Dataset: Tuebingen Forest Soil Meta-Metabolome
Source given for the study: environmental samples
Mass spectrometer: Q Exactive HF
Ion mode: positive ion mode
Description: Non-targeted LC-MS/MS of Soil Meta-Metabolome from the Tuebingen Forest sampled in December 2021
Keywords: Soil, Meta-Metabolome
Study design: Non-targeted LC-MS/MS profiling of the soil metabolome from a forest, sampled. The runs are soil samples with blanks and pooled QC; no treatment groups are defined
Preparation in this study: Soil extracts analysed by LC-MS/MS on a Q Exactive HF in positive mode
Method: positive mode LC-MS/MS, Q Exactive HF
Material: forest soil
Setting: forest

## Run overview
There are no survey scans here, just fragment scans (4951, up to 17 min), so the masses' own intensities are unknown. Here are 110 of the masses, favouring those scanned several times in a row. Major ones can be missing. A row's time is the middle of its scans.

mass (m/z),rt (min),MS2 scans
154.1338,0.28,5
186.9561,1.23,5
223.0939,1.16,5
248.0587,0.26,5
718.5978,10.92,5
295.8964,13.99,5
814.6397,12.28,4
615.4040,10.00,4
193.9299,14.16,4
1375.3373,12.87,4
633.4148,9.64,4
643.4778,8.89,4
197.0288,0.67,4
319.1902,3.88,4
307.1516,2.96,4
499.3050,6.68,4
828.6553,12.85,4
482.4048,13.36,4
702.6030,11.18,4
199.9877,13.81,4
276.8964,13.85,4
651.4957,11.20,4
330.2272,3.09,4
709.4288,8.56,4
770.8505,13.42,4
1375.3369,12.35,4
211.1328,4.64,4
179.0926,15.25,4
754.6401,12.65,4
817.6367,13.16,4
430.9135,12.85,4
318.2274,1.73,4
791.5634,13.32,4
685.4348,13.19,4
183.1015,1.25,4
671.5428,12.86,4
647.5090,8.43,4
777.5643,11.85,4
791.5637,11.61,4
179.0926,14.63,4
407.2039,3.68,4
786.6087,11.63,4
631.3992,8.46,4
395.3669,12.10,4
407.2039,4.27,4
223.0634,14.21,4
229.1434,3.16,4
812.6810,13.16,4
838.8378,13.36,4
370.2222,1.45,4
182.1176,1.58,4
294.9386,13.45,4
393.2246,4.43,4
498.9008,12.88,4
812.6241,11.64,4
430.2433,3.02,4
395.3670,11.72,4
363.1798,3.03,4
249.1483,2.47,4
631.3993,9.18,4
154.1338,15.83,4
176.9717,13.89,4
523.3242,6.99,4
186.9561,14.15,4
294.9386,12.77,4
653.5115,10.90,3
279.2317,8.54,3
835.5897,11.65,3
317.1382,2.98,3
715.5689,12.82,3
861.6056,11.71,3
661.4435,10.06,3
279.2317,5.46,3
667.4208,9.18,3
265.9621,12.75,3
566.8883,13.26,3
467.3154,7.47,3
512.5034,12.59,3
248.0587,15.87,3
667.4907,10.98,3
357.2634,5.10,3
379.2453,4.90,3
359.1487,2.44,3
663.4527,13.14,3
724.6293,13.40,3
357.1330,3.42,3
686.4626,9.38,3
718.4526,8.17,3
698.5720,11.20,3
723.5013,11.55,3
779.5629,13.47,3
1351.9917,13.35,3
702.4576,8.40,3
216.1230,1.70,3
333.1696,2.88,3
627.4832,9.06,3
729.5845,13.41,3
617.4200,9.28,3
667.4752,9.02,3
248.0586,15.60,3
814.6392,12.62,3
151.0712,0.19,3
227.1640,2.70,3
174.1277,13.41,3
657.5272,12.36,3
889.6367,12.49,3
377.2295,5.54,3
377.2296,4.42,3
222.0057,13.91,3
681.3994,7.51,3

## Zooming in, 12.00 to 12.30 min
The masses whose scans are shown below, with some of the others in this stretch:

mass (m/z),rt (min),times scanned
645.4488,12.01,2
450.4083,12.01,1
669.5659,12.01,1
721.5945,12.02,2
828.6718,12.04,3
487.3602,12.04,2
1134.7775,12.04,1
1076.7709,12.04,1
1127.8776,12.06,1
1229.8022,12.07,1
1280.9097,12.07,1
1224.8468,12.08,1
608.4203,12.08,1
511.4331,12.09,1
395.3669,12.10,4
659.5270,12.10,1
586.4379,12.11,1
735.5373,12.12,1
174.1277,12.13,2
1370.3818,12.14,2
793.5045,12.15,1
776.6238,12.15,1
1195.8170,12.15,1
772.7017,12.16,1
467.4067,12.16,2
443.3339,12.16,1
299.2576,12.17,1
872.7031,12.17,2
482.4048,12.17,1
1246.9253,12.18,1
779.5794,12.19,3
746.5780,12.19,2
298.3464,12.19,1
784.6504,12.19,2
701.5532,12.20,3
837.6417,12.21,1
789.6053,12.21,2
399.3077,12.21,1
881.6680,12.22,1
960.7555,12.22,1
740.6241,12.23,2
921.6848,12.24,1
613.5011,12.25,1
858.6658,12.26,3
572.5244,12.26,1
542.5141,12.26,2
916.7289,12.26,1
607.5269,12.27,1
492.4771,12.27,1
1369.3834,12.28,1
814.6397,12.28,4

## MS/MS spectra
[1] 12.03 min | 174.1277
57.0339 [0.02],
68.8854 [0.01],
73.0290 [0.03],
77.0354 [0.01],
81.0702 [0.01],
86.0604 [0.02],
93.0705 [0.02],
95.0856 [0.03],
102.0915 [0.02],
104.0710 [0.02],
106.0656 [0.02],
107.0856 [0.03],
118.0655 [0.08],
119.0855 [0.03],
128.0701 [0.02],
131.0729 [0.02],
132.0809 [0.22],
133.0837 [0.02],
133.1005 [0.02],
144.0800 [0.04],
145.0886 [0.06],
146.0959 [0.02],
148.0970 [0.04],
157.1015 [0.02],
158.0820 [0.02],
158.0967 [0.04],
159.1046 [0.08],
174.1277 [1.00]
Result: [M+H]+ of C12H15N; best candidate, uncertain: 2,2,4-Trimethyl-1,2-dihydroquinoline, CC1=CC(C)(C)Nc2ccccc21.
Structure candidates for C12H15N [M+H]+, most likely first:
  0.58 2,2,4-Trimethyl-1,2-dihydroquinoline, CC1=CC(C)(C)Nc2ccccc21
  0.04 2,3,3a,4,5,6-hexahydro-1H-benzo[de]quinoline, c1cc2c3c(c1)NCCC3CCC2
  0.38 something else
Assigned peaks:
  174.1277 C12H16N+ (precursor)
  159.1046 C11H13N+•
  158.0967 C11H12N+
  146.0959 C10H12N+
  144.0800 C10H10N+
  132.0809 C9H10N+
  119.0855 C9H11+
  118.0655 C8H8N+
  107.0856 C8H11+
  106.0656 C7H8N+
  95.0856 C7H11+
  93.0705 C7H9+
  81.0702 C6H9+

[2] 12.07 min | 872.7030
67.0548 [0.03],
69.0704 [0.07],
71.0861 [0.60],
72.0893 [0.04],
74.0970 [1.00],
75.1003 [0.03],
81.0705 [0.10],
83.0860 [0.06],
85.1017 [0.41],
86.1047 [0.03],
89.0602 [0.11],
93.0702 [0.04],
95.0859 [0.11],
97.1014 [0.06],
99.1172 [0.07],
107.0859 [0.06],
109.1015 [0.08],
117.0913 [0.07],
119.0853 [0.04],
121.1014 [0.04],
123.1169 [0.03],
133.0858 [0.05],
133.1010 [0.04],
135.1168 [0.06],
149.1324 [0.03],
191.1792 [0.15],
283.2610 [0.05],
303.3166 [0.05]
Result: Fragments with one fitting formula: 117.0913 C6H13O2+, 109.1015 C8H13+, 107.0859 C8H11+, 99.1172 C7H15+, 97.1014 C7H13+, 95.0859 C7H11+, 89.0602 C4H9O2+, 85.1017 C6H13+, 83.0860 C6H11+, 69.0704 C5H9+.

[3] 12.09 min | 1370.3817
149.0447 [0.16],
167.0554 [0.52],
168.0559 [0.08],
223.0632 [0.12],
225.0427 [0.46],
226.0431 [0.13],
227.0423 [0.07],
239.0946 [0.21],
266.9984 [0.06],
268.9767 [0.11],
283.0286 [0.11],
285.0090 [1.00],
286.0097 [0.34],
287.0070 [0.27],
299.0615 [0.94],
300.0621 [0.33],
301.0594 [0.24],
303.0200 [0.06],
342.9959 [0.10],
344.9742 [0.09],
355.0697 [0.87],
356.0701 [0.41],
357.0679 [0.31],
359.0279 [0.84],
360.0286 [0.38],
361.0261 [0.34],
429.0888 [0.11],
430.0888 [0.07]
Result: Likely siloxane background ion.

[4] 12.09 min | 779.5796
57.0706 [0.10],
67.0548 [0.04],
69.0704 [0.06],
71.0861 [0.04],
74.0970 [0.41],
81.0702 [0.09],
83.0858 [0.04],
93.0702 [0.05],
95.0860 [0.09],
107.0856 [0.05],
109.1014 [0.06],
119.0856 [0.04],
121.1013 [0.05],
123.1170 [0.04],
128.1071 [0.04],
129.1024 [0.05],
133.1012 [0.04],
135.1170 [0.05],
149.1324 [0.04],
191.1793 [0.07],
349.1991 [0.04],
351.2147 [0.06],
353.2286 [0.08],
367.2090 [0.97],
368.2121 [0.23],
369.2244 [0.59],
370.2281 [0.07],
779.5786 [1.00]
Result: Fragments with one fitting formula: 129.1024 C6H13N2O+, 109.1014 C8H13+, 107.0856 C8H11+, 95.0860 C7H11+, 93.0702 C7H9+, 81.0702 C6H9+, 69.0704 C5H9+.

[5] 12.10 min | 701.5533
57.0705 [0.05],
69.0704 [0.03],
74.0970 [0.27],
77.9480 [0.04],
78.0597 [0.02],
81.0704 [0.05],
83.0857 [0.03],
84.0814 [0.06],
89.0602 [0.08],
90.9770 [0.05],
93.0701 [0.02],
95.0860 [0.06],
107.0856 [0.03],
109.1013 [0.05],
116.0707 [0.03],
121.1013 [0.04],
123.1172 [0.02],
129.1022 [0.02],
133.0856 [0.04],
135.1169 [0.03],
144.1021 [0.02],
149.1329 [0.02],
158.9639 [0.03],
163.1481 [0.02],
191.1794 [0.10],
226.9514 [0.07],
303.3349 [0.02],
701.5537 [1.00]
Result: Fragments with one fitting formula: 163.1481 C12H19+, 149.1329 C11H17+, 144.1021 C7H14NO2+, 129.1022 C6H13N2O+, 116.0707 C5H10NO2+, 109.1013 C8H13+, 107.0856 C8H11+, 95.0860 C7H11+, 93.0701 C7H9+, 89.0602 C4H9O2+, 83.0857 C6H11+, 81.0704 C6H9+, 69.0704 C5H9+. Possible markers: 89.0602 (polyethylene glycol unit).

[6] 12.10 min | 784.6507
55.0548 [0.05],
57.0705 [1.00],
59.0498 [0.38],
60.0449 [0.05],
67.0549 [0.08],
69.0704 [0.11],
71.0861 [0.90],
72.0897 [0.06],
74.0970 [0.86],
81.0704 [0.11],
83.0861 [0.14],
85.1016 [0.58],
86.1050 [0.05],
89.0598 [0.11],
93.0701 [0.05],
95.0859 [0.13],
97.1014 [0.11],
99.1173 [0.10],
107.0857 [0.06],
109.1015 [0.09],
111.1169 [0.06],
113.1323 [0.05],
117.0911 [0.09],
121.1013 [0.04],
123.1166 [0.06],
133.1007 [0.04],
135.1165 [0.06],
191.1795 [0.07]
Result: Tentative composition C42H90NO11+.
Assigned peaks:
  191.1795 C14H23+
  117.0911 C6H13O2+
  113.1323 C8H17+
  111.1169 C8H15+
  109.1015 C8H13+
  107.0857 C8H11+
  99.1173 C7H15+
  97.1014 C7H13+
  95.0859 C7H11+
  93.0701 C7H9+
  85.1016 C6H13+
  83.0861 C6H11+
  81.0704 C6H9+
  71.0861 C5H11+
  69.0704 C5H9+
  67.0549 C5H7+
  59.0498 C3H7O+
  57.0705 C4H9+
  55.0548 C4H7+

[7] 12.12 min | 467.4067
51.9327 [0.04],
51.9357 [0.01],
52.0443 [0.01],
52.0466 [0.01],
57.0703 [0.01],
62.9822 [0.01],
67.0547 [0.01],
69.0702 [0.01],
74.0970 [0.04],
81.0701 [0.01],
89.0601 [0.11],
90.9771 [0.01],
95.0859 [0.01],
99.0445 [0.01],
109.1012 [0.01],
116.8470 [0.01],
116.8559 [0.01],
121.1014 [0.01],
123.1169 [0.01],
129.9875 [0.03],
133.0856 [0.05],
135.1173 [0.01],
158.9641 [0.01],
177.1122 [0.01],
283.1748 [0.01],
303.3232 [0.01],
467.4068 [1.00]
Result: Fragments with one fitting formula: 109.1012 C8H13+, 95.0859 C7H11+, 89.0601 C4H9O2+, 81.0701 C6H9+, 69.0702 C5H9+, 67.0547 C5H7+, 57.0703 C4H9+. Possible markers: 89.0601 (polyethylene glycol unit).

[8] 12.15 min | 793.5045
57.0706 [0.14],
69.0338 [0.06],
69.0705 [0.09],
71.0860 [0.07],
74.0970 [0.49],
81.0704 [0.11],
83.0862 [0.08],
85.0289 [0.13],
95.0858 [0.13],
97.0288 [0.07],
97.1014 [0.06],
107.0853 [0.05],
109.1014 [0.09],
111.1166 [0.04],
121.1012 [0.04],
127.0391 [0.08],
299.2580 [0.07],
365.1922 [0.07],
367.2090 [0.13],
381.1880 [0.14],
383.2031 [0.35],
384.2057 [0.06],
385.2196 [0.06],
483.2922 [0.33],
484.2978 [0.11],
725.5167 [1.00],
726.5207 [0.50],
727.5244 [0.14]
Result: Fragments with one fitting formula: 127.0391 C6H7O3+, 109.1014 C8H13+, 97.1014 C7H13+, 97.0288 C5H5O2+, 95.0858 C7H11+, 85.0289 C4H5O2+, 81.0704 C6H9+, 71.0860 C5H11+, 69.0338 C4H5O+.

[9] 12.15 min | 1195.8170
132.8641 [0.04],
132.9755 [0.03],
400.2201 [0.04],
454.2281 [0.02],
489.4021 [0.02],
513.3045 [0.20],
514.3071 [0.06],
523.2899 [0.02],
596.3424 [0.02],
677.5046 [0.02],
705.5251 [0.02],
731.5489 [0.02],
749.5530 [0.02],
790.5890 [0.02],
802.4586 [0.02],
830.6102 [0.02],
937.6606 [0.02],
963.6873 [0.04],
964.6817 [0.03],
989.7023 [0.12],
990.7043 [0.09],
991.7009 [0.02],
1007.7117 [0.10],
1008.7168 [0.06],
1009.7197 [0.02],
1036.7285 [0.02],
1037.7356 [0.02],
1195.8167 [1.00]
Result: No annotation.

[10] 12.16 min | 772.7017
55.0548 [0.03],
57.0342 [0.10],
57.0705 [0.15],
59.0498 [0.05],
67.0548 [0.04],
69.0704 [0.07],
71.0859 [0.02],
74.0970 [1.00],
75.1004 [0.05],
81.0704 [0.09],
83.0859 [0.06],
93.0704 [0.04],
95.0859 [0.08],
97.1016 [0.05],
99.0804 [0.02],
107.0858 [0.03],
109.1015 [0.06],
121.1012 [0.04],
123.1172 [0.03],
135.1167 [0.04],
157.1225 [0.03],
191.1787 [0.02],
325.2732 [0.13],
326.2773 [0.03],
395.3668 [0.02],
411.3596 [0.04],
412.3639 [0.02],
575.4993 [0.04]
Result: Fragments with one fitting formula: 109.1015 C8H13+, 95.0859 C7H11+, 83.0859 C6H11+, 81.0704 C6H9+, 74.0970 C4H12N+, 69.0704 C5H9+.

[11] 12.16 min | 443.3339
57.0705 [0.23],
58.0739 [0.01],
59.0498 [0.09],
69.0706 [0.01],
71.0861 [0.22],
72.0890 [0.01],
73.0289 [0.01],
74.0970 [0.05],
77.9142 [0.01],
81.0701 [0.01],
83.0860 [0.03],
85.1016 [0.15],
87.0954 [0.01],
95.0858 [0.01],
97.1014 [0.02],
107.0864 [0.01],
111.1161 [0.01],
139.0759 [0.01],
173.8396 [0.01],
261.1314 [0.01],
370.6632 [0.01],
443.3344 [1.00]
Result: Ion C23H48NaO6+, likely [M+Na]+ of C23H48O6; structure open. Likely class: Organooxygen compounds. This ion alone may not settle the call.
Assigned peaks:
  443.3344 C23H48NaO6+ (precursor)
  261.1314 C10H22NaO6+
  139.0759 C8H11O2+
  111.1161 C8H15+
  107.0864 C8H11+
  97.1014 C7H13+
  95.0858 C7H11+
  85.1016 C6H13+
  83.0860 C6H11+
  81.0701 C6H9+
  73.0289 C3H5O2+
  71.0861 C5H11+
  69.0706 C5H9+
  59.0498 C3H7O+
  57.0705 C4H9+

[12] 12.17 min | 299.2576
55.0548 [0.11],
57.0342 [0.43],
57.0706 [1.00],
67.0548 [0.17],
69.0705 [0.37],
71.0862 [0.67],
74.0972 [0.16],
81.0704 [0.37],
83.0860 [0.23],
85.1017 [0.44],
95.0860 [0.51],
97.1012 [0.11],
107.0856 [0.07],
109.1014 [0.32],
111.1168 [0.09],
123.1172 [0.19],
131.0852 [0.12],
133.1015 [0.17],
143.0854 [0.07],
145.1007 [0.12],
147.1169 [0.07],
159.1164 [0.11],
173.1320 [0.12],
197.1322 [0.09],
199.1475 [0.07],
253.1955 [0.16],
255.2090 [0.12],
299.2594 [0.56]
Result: Tentatively the lipid MG 15:0 (C18H36O4, [M+H-H2O]+).
Assigned peaks:
  299.2594 C18H35O3+ (precursor)
  111.1168 C8H15+
  109.1014 C8H13+
  107.0856 C8H11+
  97.1012 C7H13+
  95.0860 C7H11+
  85.1017 C6H13+
  83.0860 C6H11+
  81.0704 C6H9+
  71.0862 C5H11+
  69.0705 C5H9+
  67.0548 C5H7+
  57.0706 C4H9+
  57.0342 C3H5O+
  55.0548 C4H7+

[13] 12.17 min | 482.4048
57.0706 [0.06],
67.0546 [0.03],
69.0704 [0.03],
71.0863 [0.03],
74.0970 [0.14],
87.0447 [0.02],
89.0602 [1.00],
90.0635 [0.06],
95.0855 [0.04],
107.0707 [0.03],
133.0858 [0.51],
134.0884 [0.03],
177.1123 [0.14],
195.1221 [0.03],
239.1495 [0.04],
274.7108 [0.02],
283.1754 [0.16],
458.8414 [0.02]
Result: Ion C25H56NO7+, likely [M+NH4]+ of C25H52O7; structure open.
Structure candidates for C25H52O7 [M+NH4]+, most likely first:
  0.15 CCCCCCCCCCCCCOCCOCCOCCOCCOCCOCCO
  0.08 CCCCCCCCCCCC(C)OCCOCCOCCOCCOCCOCCO (in silico)
  0.77 something else
Assigned peaks:
  283.1754 C12H27O7+
  95.0855 C7H11+
  57.0706 C4H9+

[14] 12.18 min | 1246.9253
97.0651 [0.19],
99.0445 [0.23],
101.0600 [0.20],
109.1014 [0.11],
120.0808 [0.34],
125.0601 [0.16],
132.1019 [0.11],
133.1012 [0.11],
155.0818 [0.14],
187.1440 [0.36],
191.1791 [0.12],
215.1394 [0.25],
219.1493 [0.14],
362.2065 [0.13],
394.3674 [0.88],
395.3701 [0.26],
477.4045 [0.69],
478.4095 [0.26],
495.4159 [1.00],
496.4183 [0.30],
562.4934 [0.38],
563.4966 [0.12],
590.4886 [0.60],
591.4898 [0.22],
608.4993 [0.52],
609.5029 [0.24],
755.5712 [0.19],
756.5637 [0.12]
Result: Fragments with one fitting formula: 155.0818 C7H11N2O2+, 132.1019 C6H14NO2+, 125.0601 C7H9O2+, 120.0808 C8H10N+, 109.1014 C8H13+, 101.0600 C5H9O2+, 99.0445 C5H7O2+, 97.0651 C6H9O+. Possible markers: 120.0808 (phenylalanine immonium).

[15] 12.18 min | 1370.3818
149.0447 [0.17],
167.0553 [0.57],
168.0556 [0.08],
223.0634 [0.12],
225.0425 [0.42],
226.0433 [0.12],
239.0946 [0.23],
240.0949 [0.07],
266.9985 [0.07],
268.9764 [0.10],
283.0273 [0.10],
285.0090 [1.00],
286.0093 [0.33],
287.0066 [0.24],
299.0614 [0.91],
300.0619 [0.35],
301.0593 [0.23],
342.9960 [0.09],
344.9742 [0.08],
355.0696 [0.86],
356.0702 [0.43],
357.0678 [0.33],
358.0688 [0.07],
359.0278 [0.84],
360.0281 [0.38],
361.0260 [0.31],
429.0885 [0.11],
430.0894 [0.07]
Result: Likely siloxane background ion.

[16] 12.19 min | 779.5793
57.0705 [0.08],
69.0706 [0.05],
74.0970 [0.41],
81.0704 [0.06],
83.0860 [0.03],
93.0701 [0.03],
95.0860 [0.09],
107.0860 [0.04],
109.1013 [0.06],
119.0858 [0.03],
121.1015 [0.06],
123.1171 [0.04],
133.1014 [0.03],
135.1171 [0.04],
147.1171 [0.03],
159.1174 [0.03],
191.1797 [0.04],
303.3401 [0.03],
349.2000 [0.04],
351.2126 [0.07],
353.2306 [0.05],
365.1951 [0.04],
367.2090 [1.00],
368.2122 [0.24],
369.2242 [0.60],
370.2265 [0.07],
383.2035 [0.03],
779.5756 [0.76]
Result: Fragments with one fitting formula: 109.1013 C8H13+, 95.0860 C7H11+, 81.0704 C6H9+.

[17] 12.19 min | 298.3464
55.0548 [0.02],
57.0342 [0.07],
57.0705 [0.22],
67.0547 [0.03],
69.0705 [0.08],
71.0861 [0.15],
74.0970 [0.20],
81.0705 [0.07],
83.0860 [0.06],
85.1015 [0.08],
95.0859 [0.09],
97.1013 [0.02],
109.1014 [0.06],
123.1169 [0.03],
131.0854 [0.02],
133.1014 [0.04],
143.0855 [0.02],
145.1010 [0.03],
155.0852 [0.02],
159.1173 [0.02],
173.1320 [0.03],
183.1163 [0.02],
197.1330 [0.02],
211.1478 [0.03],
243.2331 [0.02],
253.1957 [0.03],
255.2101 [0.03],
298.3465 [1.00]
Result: Tentative composition C20H44N+.
Assigned peaks:
  298.3465 C20H44N+ (precursor)
  97.1013 C7H13+
  85.1015 C6H13+
  83.0860 C6H11+
  74.0970 C4H12N+
  71.0861 C5H11+
  69.0705 C5H9+
  57.0705 C4H9+
  55.0548 C4H7+

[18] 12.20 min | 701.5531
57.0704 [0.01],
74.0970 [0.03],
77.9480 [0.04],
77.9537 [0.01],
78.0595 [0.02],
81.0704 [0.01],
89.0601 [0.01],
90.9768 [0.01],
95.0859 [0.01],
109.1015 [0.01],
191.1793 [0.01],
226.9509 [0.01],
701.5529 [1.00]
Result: Fragments with one fitting formula: 109.1015 C8H13+, 95.0859 C7H11+, 89.0601 C4H9O2+, 81.0704 C6H9+, 74.0970 C4H12N+. Possible markers: 89.0601 (polyethylene glycol unit).

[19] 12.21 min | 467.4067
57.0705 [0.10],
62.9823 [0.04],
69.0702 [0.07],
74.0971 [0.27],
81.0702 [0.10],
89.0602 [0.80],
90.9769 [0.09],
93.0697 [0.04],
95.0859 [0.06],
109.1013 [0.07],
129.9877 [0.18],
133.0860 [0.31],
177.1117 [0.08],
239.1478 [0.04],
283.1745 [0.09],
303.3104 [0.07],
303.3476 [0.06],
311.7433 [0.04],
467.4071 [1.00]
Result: Fragments with one fitting formula: 109.1013 C8H13+, 95.0859 C7H11+, 89.0602 C4H9O2+, 81.0702 C6H9+, 69.0702 C5H9+. Possible markers: 89.0602 (polyethylene glycol unit).

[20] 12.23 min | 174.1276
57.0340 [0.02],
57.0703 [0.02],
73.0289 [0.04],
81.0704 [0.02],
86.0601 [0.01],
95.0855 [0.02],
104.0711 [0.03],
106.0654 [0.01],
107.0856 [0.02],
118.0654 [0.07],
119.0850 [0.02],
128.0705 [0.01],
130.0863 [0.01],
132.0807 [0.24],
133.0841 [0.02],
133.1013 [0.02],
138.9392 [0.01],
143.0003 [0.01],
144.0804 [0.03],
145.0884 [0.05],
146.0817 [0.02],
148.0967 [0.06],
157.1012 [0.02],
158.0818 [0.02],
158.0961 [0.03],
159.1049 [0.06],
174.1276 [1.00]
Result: Ion C12H16N+, likely [M+H]+ of C12H15N; structure open.
Structure candidates for C12H15N [M+H]+, most likely first:
  0.35 2,2,4-Trimethyl-1,2-dihydroquinoline, CC1=CC(C)(C)Nc2ccccc21
  0.03 8b-methyl-2,3,3a,4-tetrahydro-1H-cyclopenta[b]indole, CC12CCCC1Nc1ccccc12
  0.03 CC1Cc2cccc3c2N1C(C)C3
  0.59 something else
Assigned peaks:
  174.1276 C12H16N+ (precursor)
  159.1049 C11H13N+•
  158.0961 C11H12N+
  144.0804 C10H10N+
  132.0807 C9H10N+
  119.0850 C9H11+
  118.0654 C8H8N+
  107.0856 C8H11+
  106.0654 C7H8N+
  95.0855 C7H11+
  81.0704 C6H9+
  57.0703 C4H9+

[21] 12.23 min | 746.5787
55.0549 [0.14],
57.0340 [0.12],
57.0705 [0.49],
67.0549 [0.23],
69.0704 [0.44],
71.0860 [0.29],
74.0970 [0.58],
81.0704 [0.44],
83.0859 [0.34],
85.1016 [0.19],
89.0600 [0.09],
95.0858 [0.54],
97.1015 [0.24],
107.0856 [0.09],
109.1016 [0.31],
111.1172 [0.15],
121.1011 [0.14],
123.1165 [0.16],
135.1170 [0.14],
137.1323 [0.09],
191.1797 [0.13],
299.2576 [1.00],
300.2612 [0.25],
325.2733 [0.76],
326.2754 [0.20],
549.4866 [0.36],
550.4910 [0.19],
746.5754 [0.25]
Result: The ion is best explained as C41H80NO10+.
Assigned peaks:
  746.5754 C41H80NO10+ (precursor)
  325.2733 C20H37O3+
  299.2576 C18H35O3+
  191.1797 C14H23+
  137.1323 C10H17+
  111.1172 C8H15+
  109.1016 C8H13+
  107.0856 C8H11+
  97.1015 C7H13+
  95.0858 C7H11+
  85.1016 C6H13+
  83.0859 C6H11+
  81.0704 C6H9+
  74.0970 C4H12N+
  71.0860 C5H11+
  69.0704 C5H9+
  67.0549 C5H7+
  57.0705 C4H9+
  57.0340 C3H5O+
  55.0549 C4H7+

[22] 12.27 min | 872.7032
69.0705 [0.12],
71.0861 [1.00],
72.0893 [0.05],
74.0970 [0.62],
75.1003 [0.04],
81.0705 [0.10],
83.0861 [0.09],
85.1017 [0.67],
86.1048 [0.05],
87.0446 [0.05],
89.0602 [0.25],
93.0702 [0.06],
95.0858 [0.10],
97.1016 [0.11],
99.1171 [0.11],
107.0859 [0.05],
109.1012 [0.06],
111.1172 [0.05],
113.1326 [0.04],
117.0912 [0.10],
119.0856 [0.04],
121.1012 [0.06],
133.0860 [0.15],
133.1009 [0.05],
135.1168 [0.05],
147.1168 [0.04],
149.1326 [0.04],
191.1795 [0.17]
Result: Fragments with one fitting formula: 117.0912 C6H13O2+, 111.1172 C8H15+, 109.1012 C8H13+, 107.0859 C8H11+, 99.1171 C7H15+, 97.1016 C7H13+, 95.0858 C7H11+, 93.0702 C7H9+, 89.0602 C4H9O2+, 85.1017 C6H13+, 81.0705 C6H9+. Possible markers: 89.0602 (polyethylene glycol unit).

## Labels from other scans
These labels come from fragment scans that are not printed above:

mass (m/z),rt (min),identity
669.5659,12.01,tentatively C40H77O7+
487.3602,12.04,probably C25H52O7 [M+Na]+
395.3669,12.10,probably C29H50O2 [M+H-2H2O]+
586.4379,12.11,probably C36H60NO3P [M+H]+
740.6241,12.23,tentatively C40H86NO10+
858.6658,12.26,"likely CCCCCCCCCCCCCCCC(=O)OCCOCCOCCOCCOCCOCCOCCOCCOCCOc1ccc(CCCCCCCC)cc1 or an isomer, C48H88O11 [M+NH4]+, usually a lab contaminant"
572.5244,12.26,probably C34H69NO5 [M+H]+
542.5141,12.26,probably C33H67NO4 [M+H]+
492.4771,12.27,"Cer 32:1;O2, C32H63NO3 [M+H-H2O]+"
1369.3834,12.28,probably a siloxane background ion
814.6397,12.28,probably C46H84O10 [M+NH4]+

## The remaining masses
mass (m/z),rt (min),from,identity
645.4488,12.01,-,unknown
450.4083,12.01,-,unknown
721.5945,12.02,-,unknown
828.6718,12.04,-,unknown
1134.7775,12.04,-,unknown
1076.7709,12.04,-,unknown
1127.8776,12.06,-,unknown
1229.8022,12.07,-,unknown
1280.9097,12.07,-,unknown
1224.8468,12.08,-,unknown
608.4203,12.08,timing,probably [M+Na]+ of the molecule that gives 586.4379 (C36H60NO3P)
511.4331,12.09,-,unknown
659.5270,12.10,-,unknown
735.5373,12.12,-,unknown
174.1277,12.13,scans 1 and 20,"tentatively 2,2,4-Trimethyl-1,2-dihydroquinoline, C12H15N [M+H]+, usually a lab contaminant"
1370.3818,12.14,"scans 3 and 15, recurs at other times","probably a siloxane background ion (perhaps background, or a peak's tail)"
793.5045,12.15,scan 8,unknown
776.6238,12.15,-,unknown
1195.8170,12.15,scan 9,unknown
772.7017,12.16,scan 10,unknown
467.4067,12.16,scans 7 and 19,unknown
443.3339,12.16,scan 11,probably C23H48O6 [M+Na]+
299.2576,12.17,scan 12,"tentatively MG 15:0, C18H36O4 [M+H-H2O]+"
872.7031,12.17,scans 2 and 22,unknown
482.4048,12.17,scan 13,probably C25H52O7 [M+NH4]+
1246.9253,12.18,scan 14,unknown
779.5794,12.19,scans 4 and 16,unknown
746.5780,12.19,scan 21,C41H80NO10+
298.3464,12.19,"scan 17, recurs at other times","tentatively C20H44N+ (perhaps background, or a peak's tail)"
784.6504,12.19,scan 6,tentatively C42H90NO11+
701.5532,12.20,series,"probably an ethoxylated polymer, one of a series with steps of C2H4O"
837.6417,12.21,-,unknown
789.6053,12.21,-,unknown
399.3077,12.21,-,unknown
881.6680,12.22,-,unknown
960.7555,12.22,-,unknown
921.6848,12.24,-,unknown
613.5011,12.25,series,"probably an ethoxylated polymer, one of a series with steps of C2H4O"
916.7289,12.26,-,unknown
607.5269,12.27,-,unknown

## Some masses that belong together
- At 12.11 min, 2 masses probably come from one molecule, C36H60NO3P: 586.4379 [M+H]+ and 608.4203 [M+Na]+.